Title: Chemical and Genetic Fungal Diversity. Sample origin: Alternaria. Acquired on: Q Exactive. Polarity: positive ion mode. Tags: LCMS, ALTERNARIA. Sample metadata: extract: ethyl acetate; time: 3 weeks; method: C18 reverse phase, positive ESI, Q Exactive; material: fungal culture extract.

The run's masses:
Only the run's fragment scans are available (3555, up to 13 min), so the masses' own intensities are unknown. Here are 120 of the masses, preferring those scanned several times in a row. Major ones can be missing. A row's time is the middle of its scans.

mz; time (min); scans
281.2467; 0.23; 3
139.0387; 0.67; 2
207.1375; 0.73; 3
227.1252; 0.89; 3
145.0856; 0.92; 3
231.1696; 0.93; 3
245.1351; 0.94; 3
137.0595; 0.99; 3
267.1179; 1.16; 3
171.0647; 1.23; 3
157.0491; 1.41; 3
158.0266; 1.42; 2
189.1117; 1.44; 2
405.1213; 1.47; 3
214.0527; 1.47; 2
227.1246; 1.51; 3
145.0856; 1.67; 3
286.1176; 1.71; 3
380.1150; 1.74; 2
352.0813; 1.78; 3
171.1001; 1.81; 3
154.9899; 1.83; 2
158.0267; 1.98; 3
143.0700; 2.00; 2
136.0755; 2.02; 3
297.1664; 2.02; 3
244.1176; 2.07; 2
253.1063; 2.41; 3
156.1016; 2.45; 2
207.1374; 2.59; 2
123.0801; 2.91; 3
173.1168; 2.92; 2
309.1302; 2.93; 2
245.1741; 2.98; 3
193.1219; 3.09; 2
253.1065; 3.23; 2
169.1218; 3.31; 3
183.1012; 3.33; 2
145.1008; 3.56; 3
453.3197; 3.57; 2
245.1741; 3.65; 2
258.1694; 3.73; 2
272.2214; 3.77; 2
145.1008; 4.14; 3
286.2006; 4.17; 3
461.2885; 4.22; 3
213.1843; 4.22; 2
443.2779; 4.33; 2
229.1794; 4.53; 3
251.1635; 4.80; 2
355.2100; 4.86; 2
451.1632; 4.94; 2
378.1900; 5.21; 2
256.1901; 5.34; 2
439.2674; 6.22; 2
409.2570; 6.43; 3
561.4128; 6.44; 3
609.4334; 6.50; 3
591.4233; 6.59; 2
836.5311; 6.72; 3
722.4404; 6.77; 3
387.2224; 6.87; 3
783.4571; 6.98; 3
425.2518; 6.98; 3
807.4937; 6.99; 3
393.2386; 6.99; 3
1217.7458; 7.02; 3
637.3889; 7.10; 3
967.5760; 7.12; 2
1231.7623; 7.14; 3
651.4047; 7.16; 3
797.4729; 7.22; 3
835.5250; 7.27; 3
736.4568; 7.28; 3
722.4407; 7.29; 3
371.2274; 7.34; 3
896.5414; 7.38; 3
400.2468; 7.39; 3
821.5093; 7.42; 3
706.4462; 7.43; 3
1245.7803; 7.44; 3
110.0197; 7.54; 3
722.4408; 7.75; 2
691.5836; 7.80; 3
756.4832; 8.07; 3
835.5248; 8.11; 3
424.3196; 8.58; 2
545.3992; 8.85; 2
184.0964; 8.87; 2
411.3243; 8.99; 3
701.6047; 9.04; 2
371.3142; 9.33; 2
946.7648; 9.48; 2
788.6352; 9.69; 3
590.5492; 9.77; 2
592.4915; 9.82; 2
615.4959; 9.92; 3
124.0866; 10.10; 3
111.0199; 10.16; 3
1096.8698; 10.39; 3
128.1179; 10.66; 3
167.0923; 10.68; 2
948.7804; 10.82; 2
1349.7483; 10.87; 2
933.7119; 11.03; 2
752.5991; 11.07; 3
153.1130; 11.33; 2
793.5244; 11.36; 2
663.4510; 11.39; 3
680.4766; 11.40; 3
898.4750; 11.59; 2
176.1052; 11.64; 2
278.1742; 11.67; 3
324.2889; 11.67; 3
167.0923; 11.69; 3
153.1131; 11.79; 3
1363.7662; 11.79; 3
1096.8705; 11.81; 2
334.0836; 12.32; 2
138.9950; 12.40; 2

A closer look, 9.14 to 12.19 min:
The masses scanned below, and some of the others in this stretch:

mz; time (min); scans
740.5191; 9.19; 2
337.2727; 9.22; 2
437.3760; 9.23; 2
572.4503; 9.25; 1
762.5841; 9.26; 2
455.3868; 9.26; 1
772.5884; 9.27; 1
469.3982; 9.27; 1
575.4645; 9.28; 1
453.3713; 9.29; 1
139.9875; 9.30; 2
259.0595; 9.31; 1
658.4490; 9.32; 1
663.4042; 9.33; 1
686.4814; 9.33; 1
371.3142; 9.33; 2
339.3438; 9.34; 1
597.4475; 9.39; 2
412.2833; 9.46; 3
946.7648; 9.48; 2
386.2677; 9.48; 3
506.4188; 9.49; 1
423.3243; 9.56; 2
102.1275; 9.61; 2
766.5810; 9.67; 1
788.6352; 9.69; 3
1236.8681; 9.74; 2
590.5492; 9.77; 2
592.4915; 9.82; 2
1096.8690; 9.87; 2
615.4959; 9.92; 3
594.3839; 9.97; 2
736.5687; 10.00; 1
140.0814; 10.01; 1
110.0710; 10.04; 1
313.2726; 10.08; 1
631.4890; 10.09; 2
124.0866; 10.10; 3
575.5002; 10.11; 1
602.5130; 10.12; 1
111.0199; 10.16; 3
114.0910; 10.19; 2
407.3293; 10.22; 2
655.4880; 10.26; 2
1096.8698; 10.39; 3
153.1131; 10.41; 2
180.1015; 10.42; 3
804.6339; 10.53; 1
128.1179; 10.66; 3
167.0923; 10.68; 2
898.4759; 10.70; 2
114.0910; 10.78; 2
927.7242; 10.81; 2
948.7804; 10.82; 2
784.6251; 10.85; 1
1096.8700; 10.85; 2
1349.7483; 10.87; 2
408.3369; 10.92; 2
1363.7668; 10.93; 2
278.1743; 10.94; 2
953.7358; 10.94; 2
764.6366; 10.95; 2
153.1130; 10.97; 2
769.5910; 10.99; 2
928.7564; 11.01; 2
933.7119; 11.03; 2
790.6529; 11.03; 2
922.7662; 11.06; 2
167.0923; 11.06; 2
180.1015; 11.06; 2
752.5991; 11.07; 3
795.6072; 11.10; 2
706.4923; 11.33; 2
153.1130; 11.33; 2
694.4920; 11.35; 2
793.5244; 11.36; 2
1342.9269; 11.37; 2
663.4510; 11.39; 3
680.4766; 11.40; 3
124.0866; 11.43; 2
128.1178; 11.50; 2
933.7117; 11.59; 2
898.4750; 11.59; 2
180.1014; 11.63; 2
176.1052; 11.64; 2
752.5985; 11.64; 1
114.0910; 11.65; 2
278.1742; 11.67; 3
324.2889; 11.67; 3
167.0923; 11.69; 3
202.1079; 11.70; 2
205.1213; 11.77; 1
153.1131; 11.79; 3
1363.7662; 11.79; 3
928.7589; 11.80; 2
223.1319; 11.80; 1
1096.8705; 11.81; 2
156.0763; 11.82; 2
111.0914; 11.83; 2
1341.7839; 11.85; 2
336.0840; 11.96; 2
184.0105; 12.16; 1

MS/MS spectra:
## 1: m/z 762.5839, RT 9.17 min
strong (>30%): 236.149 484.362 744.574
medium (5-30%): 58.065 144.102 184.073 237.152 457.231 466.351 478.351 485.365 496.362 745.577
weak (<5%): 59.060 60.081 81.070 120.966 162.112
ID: Neutral losses: H2O to 744.574. Small ions: 144.102 C7H14NO2+, 58.065 C3H8N+.

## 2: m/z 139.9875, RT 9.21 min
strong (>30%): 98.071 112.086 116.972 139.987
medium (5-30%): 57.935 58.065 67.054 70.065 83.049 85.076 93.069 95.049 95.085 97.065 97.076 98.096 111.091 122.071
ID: Reads as inorganic or metal-containing ion. A better scan would help confirm this.

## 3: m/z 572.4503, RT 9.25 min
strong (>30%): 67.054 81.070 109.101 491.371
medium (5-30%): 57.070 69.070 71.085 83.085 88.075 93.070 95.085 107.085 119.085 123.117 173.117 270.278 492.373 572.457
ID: Ion formula probably C32H62NO7+.
Peaks: 572.457 = precursor; 491.371 = C30H51O5+; 270.278 = C17H36NO+; 173.117 = C9H17O3+; 123.117 = C9H15+; 119.085 = C9H11+; 109.101 = C8H13+; 107.085 = C8H11+; 95.085 = C7H11+; 93.070 = C7H9+; 83.085 = C6H11+; 81.070 = C6H9+; 71.085 = C5H11+; 69.070 = C5H9+; 67.054 = C5H7+; 57.070 = C4H9+

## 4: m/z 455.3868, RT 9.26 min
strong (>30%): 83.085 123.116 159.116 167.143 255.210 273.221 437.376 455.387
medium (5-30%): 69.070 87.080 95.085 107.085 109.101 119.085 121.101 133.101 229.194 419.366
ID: The ion is C31H51O2+.
Peaks: 455.387 = precursor; 437.376 = C31H49O+ (loss of H2O); 419.366 = C31H47+ (loss of 2 H2O); 273.221 = C19H29O+; 255.210 = C19H27+; 229.194 = C17H25+; 167.143 = C11H19O+; 159.116 = C12H15+; 133.101 = C10H13+; 123.116 = C9H15+; 119.085 = C9H11+; 109.101 = C8H13+; 107.085 = C8H11+; 95.085 = C7H11+; 87.080 = C5H11O+; 83.085 = C6H11+; 69.070 = C5H9+

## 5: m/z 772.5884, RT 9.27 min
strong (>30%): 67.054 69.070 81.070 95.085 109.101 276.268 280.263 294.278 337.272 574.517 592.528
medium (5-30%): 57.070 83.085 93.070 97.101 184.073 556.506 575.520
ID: A weak lead: HexCer 37:2;O4, C43H81NO10, [M+H]+.
Peaks: 592.528 = C37H70NO4+; 574.517 = C37H68NO3+; 337.272 = C21H37O3+; 294.278 = C19H36NO+; 280.263 = C18H34NO+; 276.268 = C19H34N+; 109.101 = C8H13+; 97.101 = C7H13+; 95.085 = C7H11+; 93.070 = C7H9+; 83.085 = C6H11+; 81.070 = C6H9+; 69.070 = C5H9+; 67.054 = C5H7+; 57.070 = C4H9+

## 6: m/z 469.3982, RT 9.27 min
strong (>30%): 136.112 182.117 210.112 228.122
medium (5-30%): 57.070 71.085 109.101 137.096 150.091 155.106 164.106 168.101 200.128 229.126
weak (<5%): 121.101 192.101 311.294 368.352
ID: Candidate ion formulas, none certain: C27H53N2O4+ 0.79. The first would be C27H52N2O4 as [M+H]+. If C27H53N2O4+: peaks explained: 228.122 C11H18NO4+, 210.112 C11H16NO3+, 200.128 C10H18NO3+, 192.101 C11H14NO2+, 182.117 C10H16NO2+, 168.101 C9H14NO2+, 164.106 C10H14NO+, 155.106 C9H15O2+, 150.091 C9H12NO+, 137.096 C9H13O+, 136.112 C9H14N+, 109.101 C8H13+, 71.085 C5H11+, 57.070 C4H9+.

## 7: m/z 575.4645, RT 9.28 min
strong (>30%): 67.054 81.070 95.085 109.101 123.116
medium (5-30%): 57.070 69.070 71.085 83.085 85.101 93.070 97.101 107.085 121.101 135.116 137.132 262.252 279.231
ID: Ion formula probably C36H63O5+.
Peaks: 279.231 = C18H31O2+; 137.132 = C10H17+; 135.116 = C10H15+; 123.116 = C9H15+; 109.101 = C8H13+; 107.085 = C8H11+; 97.101 = C7H13+; 95.085 = C7H11+; 93.070 = C7H9+; 85.101 = C6H13+; 83.085 = C6H11+; 81.070 = C6H9+; 71.085 = C5H11+; 69.070 = C5H9+; 67.054 = C5H7+; 57.070 = C4H9+

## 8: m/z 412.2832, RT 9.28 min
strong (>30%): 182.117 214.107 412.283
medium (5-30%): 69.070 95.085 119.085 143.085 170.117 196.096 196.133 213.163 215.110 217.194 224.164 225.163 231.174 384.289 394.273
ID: The ion is C26H38NO3+. Class: Prenol lipids.
Peaks: 412.283 = precursor; 394.273 = C26H36NO2+ (loss of H2O); 384.289 = C25H38NO2+ (loss of CO); 231.174 = C16H23O+; 225.163 = C17H21+; 224.164 = C13H22NO2+; 217.194 = C16H25+; 213.163 = C16H21+; 196.133 = C11H18NO2+; 196.096 = C10H14NO3+; 182.117 = C10H16NO2+; 170.117 = C9H16NO2+; 143.085 = C11H11+; 119.085 = C9H11+; 95.085 = C7H11+; 69.070 = C5H9+

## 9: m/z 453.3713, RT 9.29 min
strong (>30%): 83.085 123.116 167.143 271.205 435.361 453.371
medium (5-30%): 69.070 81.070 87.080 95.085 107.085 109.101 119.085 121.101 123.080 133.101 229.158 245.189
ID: The ion is C31H49O2+.
Peaks: 453.371 = precursor; 435.361 = C31H47O+ (loss of H2O); 271.205 = C19H27O+; 245.189 = C17H25O+; 229.158 = C16H21O+; 167.143 = C11H19O+; 133.101 = C10H13+; 123.116 = C9H15+; 123.080 = C8H11O+; 119.085 = C9H11+; 109.101 = C8H13+; 107.085 = C8H11+; 95.085 = C7H11+; 87.080 = C5H11O+; 83.085 = C6H11+; 81.070 = C6H9+; 69.070 = C5H9+

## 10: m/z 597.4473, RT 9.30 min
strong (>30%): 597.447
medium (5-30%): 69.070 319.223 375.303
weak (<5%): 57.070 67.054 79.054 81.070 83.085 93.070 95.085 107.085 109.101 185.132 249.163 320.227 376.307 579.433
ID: Ion C36H62NaO5+, likely [M+Na]+ of C36H62O5; structure open.
Peaks: 597.447 = precursor; 319.223 = C18H32NaO3+; 249.163 = C19H21+; 185.132 = C14H17+; 109.101 = C8H13+; 107.085 = C8H11+; 95.085 = C7H11+; 93.070 = C7H9+; 83.085 = C6H11+; 81.070 = C6H9+; 79.054 = C6H7+; 69.070 = C5H9+; 67.054 = C5H7+; 57.070 = C4H9+

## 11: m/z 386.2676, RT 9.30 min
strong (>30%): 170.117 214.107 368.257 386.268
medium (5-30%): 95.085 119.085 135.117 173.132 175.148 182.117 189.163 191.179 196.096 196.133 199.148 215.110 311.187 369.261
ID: Ion C24H36NO3+, likely [M+H]+ of C24H35NO3; structure open.
Peaks: 386.268 = precursor; 368.257 = C24H34NO2+ (loss of H2O); 199.148 = C15H19+; 196.133 = C11H18NO2+; 196.096 = C10H14NO3+; 191.179 = C14H23+; 189.163 = C14H21+; 182.117 = C10H16NO2+; 175.148 = C13H19+; 173.132 = C13H17+; 170.117 = C9H16NO2+; 135.117 = C10H15+; 119.085 = C9H11+; 95.085 = C7H11+

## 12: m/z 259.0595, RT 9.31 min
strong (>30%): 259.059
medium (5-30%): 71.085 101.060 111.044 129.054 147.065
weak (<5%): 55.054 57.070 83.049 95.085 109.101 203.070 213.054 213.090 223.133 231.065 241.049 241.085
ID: Ion formula probably C14H11O5+.

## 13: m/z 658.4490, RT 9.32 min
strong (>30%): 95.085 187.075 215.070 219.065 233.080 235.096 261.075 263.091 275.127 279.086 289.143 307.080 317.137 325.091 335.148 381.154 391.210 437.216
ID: Small ions: 95.085 C7H11+.

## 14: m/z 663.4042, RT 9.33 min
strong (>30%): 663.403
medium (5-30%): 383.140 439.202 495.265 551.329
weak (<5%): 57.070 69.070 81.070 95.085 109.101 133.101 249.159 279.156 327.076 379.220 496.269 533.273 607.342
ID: Neutral losses: C4H8 to 607.342. Small ions: 133.101 C10H13+, 109.101 C8H13+, 95.085 C7H11+, 81.070 C6H9+, 69.070 C5H9+, 57.070 C4H9+.

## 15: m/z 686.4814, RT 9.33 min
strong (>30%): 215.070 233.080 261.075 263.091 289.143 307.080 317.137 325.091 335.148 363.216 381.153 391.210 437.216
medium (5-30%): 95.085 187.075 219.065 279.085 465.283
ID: Small ions: 95.085 C7H11+.

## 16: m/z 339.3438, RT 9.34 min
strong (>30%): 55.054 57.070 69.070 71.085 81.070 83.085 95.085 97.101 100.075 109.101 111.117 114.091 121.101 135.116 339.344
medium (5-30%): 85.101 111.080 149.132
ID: Ion C22H44NO+, likely [M+H]+ of C22H43NO; structure open. The selected precursor is its M+1 isotope peak.

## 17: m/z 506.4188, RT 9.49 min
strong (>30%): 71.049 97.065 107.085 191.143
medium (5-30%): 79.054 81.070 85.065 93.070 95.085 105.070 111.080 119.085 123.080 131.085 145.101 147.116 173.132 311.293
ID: Ion formula probably C31H56NO4+.
Peaks: 311.293 = C20H39O2+; 191.143 = C13H19O+; 173.132 = C13H17+; 147.116 = C11H15+; 145.101 = C11H13+; 131.085 = C10H11+; 123.080 = C8H11O+; 119.085 = C9H11+; 111.080 = C7H11O+; 107.085 = C8H11+; 105.070 = C8H9+; 97.065 = C6H9O+; 95.085 = C7H11+; 93.070 = C7H9+; 85.065 = C5H9O+; 81.070 = C6H9+; 79.054 = C6H7+; 71.049 = C4H7O+

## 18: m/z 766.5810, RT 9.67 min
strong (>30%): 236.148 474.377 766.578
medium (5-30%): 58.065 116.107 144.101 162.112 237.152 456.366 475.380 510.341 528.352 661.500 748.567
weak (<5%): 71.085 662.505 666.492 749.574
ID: Small ions: 144.101 C7H14NO2+, 116.107 C6H14NO+, 58.065 C3H8N+.

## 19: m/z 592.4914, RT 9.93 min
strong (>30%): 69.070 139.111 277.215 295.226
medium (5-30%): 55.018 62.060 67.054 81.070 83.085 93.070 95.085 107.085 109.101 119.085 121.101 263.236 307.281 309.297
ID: Ion C36H66NO5+, likely [M+NH4]+ of C36H62O5; structure open.
Peaks: 295.226 = C18H31O3+; 277.215 = C18H29O2+; 263.236 = C18H31O+; 139.111 = C9H15O+; 119.085 = C9H11+; 109.101 = C8H13+; 107.085 = C8H11+; 95.085 = C7H11+; 93.070 = C7H9+; 83.085 = C6H11+; 81.070 = C6H9+; 69.070 = C5H9+; 67.054 = C5H7+; 55.018 = C3H3O+

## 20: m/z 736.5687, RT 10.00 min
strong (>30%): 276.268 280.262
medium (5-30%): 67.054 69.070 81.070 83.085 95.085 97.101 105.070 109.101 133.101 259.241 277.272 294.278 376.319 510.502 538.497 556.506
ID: Ion C43H78NO8+, likely [M+H]+ of C43H77NO8; structure open.
Peaks: 556.506 = C37H66NO2+; 538.497 = C37H64NO+; 510.502 = C36H64N+; 376.319 = C24H42NO2+; 294.278 = C19H36NO+; 280.262 = C18H34NO+; 276.268 = C19H34N+; 259.241 = C19H31+; 133.101 = C10H13+; 109.101 = C8H13+; 105.070 = C8H9+; 97.101 = C7H13+; 95.085 = C7H11+; 83.085 = C6H11+; 81.070 = C6H9+; 69.070 = C5H9+; 67.054 = C5H7+

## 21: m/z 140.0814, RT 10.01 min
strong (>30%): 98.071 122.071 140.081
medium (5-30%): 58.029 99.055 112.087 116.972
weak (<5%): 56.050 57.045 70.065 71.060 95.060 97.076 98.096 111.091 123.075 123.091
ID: The ion is C6H10N3O+.
Peaks: 140.081 = precursor; 122.071 = C6H8N3+ (loss of H2O); 112.087 = C5H10N3+ (loss of CO); 99.055 = C4H7N2O+ (loss of C2H3N); 98.071 = C4H8N3+ (loss of C2H2O); 58.029 = C2H4NO+ (loss of C4H6N2)

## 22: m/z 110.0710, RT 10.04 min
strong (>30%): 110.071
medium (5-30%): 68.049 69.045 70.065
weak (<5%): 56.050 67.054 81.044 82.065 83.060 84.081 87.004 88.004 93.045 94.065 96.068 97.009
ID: The ion is C5H8N3+.
Peaks: 110.071 = precursor; 93.045 = C5H5N2+ (loss of NH3); 83.060 = C4H7N2+ (loss of HCN); 81.044 = C4H5N2+ (loss of CH3N); 70.065 = C4H8N+ (loss of CN2); 69.045 = C3H5N2+ (loss of C2H3N); 68.049 = C4H6N+ (loss of CH2N2); 56.050 = C3H6N+ (loss of C2H2N2)

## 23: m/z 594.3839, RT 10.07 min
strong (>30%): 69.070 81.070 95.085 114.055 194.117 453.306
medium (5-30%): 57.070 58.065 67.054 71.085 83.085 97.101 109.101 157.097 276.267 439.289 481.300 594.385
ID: Ion C30H52N5O7+, likely [M+H]+ of C30H51N5O7; structure open. Class: Peptidomimetics.
Peaks: 594.385 = precursor; 481.300 = C24H41N4O6+; 453.306 = C23H41N4O5+; 439.289 = C22H39N4O5+; 276.267 = C19H34N+; 194.117 = C11H16NO2+; 157.097 = C7H13N2O2+; 114.055 = C5H8NO2+; 109.101 = C8H13+; 97.101 = C7H13+; 95.085 = C7H11+; 83.085 = C6H11+; 81.070 = C6H9+; 71.085 = C5H11+; 69.070 = C5H9+; 67.054 = C5H7+; 58.065 = C3H8N+; 57.070 = C4H9+

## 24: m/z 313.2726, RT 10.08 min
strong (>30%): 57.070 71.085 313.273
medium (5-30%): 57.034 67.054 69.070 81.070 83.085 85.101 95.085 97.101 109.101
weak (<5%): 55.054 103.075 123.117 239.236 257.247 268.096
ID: The ion is C19H37O3+. Class: Glycerolipids.
Peaks: 313.273 = precursor; 257.247 = C16H33O2+ (loss of C3H4O); 239.236 = C16H31O+ (loss of C3H6O2); 123.117 = C9H15+; 109.101 = C8H13+; 103.075 = C5H11O2+; 97.101 = C7H13+; 95.085 = C7H11+; 85.101 = C6H13+; 83.085 = C6H11+; 81.070 = C6H9+; 71.085 = C5H11+; 69.070 = C5H9+; 67.054 = C5H7+; 57.070 = C4H9+; 57.034 = C3H5O+; 55.054 = C4H7+

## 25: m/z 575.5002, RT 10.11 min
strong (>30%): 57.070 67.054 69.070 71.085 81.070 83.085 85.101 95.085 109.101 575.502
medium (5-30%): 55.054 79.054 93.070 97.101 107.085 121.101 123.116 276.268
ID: The ion is C37H67O4+. Class: Glycerolipids.
Peaks: 575.502 = precursor; 123.116 = C9H15+; 109.101 = C8H13+; 107.085 = C8H11+; 97.101 = C7H13+; 95.085 = C7H11+; 93.070 = C7H9+; 85.101 = C6H13+; 83.085 = C6H11+; 81.070 = C6H9+; 79.054 = C6H7+; 71.085 = C5H11+; 69.070 = C5H9+; 67.054 = C5H7+; 57.070 = C4H9+; 55.054 = C4H7+

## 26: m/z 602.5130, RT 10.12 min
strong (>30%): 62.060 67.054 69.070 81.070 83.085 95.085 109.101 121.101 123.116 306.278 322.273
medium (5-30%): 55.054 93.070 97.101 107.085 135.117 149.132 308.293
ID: Ion formula probably C38H68NO4+.
Peaks: 322.273 = C20H36NO2+; 308.293 = C20H38NO+; 306.278 = C20H36NO+; 149.132 = C11H17+; 135.117 = C10H15+; 123.116 = C9H15+; 109.101 = C8H13+; 107.085 = C8H11+; 97.101 = C7H13+; 95.085 = C7H11+; 93.070 = C7H9+; 83.085 = C6H11+; 81.070 = C6H9+; 69.070 = C5H9+; 67.054 = C5H7+; 62.060 = C2H8NO+; 55.054 = C4H7+

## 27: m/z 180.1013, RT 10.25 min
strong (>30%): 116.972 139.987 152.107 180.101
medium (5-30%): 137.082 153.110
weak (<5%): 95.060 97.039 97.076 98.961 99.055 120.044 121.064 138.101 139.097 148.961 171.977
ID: [M+H]+ of C10H13NO2, probably fusaric acid, CCCCc1ccc(C(=O)O)nc1. Class: Pyridines and derivatives.
Peaks: 180.101 = precursor; 152.107 = C9H14NO+ (loss of CO)
Candidates for C10H13NO2 [M+H]+, with the chance of each: fusaric acid, CCCCc1ccc(C(=O)O)nc1, p=0.79; other, p=0.21

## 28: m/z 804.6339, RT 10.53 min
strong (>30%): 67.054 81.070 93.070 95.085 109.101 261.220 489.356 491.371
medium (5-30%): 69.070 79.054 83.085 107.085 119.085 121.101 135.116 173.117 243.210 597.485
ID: Ion formula probably C48H86NO8+.
Peaks: 597.485 = C39H65O4+; 491.371 = C30H51O5+; 489.356 = C30H49O5+; 261.220 = C18H29O+; 243.210 = C18H27+; 173.117 = C9H17O3+; 135.116 = C10H15+; 119.085 = C9H11+; 109.101 = C8H13+; 107.085 = C8H11+; 95.085 = C7H11+; 93.070 = C7H9+; 83.085 = C6H11+; 81.070 = C6H9+; 79.054 = C6H7+; 69.070 = C5H9+; 67.054 = C5H7+

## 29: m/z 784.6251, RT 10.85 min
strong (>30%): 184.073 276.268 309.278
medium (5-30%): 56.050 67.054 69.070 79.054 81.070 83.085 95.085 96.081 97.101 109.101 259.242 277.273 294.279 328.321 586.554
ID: Small ions: 109.101 C8H13+, 97.101 C7H13+, 96.081 C6H10N+, 95.085 C7H11+, 83.085 C6H11+, 81.070 C6H9+, 79.054 C6H7+, 69.070 C5H9+, 67.054 C5H7+, 56.050 C3H6N+.

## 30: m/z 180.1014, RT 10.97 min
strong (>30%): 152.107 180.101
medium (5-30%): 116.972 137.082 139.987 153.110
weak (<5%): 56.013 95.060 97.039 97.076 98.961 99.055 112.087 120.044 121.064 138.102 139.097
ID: [M+H]+ of C10H13NO2, probably fusaric acid, CCCCc1ccc(C(=O)O)nc1.
Peaks: 180.101 = precursor; 152.107 = C9H14NO+ (loss of CO); 121.064 = C8H9O+ (loss of C2H5NO); 120.044 = C7H6NO+ (loss of C3H8O)
Candidates for C10H13NO2 [M+H]+, with the chance of each: fusaric acid, CCCCc1ccc(C(=O)O)nc1, p=0.79; other, p=0.21

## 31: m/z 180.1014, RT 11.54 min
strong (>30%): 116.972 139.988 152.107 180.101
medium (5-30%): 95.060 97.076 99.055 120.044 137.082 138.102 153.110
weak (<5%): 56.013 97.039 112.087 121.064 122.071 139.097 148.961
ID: [M+H]+ of C10H13NO2, probably fusaric acid, CCCCc1ccc(C(=O)O)nc1.

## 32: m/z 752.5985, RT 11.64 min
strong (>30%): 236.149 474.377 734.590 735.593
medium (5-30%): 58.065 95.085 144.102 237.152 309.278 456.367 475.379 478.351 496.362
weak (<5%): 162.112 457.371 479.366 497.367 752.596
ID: Neutral losses: H2O to 734.590. Small ions: 144.102 C7H14NO2+, 95.085 C7H11+, 58.065 C3H8N+.

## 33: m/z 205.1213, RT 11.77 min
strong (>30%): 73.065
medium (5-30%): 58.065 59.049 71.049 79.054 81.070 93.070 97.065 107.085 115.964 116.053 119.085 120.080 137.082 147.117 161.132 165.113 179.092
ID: Candidate ion formulas, none certain: C13H17O2+ 0.23. Small ions: 161.132 C12H17+, 147.117 C11H15+, 137.082 C6H9N4+, 119.085 C9H11+, 107.085 C8H11+, 97.065 C6H9O+, 93.070 C7H9+, 81.070 C6H9+, 79.054 C6H7+, 73.065 C4H9O+, 71.049 C4H7O+, 59.049 C3H7O+, 58.065 C3H8N+.

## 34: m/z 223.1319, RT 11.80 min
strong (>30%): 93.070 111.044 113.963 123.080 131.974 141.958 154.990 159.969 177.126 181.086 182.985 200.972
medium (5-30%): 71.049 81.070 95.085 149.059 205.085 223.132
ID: Ion formula probably C13H19O3+.

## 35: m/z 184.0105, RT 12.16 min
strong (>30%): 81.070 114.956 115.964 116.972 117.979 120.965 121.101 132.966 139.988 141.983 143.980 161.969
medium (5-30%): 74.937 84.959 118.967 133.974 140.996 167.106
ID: Reads as inorganic or metal-containing ion.

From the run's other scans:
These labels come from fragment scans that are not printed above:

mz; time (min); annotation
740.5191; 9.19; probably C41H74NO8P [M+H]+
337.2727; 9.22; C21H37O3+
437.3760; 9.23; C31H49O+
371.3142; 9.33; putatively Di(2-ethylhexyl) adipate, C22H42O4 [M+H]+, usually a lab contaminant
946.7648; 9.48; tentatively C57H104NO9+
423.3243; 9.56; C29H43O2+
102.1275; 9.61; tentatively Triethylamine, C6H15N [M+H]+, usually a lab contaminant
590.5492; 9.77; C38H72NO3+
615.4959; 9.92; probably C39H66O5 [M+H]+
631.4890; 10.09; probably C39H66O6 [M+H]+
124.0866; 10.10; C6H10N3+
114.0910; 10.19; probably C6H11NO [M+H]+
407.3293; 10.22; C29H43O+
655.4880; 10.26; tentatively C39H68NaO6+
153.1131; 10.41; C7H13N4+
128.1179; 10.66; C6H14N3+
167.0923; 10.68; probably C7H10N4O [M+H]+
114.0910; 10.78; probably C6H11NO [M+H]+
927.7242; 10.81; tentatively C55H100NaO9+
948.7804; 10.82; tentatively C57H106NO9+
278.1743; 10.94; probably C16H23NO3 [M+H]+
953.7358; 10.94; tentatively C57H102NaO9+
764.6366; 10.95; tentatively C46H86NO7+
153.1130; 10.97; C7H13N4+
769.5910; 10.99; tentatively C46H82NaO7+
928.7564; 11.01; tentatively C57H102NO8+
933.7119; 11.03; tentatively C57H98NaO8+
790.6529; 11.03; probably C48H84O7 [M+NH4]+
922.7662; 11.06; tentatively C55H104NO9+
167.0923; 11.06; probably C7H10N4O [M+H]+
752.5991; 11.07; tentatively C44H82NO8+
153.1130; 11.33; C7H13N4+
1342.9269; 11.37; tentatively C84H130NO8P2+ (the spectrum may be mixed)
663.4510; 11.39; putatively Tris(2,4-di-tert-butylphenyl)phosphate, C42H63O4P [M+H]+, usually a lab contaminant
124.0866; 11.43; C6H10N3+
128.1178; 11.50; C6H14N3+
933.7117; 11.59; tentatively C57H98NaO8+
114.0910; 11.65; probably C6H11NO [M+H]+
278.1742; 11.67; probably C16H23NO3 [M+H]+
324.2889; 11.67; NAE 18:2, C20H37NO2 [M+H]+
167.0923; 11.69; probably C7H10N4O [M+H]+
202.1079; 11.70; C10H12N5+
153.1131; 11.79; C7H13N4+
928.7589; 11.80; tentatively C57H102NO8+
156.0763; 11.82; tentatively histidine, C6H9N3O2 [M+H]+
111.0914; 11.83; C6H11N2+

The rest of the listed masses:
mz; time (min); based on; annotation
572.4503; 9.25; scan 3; tentatively C32H62NO7+
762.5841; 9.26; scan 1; unlabelled
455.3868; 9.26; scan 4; C31H51O2+
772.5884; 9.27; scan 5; tentatively HexCer 37:2;O4, C43H81NO10 [M+H]+
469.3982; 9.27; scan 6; unlabelled
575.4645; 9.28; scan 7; tentatively C36H63O5+
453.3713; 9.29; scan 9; C31H49O2+
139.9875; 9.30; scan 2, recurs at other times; probably an inorganic or metal-containing ion (perhaps background, or a peak's tail)
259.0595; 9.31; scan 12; tentatively C14H11O5+
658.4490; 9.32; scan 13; unlabelled
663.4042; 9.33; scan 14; unlabelled
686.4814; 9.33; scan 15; unlabelled
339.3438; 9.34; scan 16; perhaps an isotope peak of C22H44NO+
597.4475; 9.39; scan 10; probably C36H62O5 [M+Na]+
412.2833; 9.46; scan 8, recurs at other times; C26H38NO3+ (perhaps background, or a peak's tail)
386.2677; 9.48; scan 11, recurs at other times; probably C24H35NO3 [M+H]+ (perhaps background, or a peak's tail)
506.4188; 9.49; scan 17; tentatively C31H56NO4+
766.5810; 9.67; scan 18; unlabelled
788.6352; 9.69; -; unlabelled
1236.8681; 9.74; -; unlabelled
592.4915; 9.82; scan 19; probably C36H62O5 [M+NH4]+
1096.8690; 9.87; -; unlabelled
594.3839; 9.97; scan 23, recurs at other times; probably C30H51N5O7 [M+H]+ (perhaps background, or a peak's tail)
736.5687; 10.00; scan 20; probably C43H77NO8 [M+H]+
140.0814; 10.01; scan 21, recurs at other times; C6H10N3O+ (perhaps background, or a peak's tail)
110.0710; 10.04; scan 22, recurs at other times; C5H8N3+ (perhaps background, or a peak's tail)
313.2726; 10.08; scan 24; C19H37O3+
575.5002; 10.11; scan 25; C37H67O4+
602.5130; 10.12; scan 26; tentatively C38H68NO4+
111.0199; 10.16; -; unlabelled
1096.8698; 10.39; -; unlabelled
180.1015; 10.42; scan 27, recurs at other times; likely fusaric acid, C10H13NO2 [M+H]+ (perhaps background, or a peak's tail)
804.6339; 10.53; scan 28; tentatively C48H86NO8+
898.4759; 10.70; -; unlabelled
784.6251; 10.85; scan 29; unlabelled
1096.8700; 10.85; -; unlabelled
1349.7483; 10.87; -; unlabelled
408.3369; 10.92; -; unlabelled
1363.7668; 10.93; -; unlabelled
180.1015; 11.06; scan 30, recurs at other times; likely fusaric acid, C10H13NO2 [M+H]+ (perhaps background, or a peak's tail)
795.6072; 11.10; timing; probably [M+Na]+ of the molecule that gives 790.6529 (C48H84O7)
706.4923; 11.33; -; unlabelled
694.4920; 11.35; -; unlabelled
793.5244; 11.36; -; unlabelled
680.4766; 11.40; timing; probably [M+NH4]+ of the molecule that gives 663.4510 (putatively Tris(2,4-di-tert-butylphenyl)phosphate), usually a lab contaminant
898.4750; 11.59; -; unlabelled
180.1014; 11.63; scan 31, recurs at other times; likely fusaric acid, C10H13NO2 [M+H]+ (perhaps background, or a peak's tail)
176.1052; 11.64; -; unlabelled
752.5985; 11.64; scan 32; unlabelled
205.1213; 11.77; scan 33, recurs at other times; unlabelled (perhaps background, or a peak's tail)
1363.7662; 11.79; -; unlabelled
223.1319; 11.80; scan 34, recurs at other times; tentatively C13H19O3+ (perhaps background, or a peak's tail)
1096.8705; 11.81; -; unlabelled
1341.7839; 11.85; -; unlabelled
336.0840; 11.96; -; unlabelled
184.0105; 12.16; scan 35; probably an inorganic or metal-containing ion

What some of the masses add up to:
- At 11.03 min, 2 masses probably come from one molecule, C48H84O7: 790.6529 [M+NH4]+ and 795.6072 [M+Na]+.
- At 11.39 min, 2 masses probably come from one molecule, putatively Tris(2,4-di-tert-butylphenyl)phosphate (C42H63O4P), usually a lab contaminant: 663.4510 [M+H]+ and 680.4766 [M+NH4]+.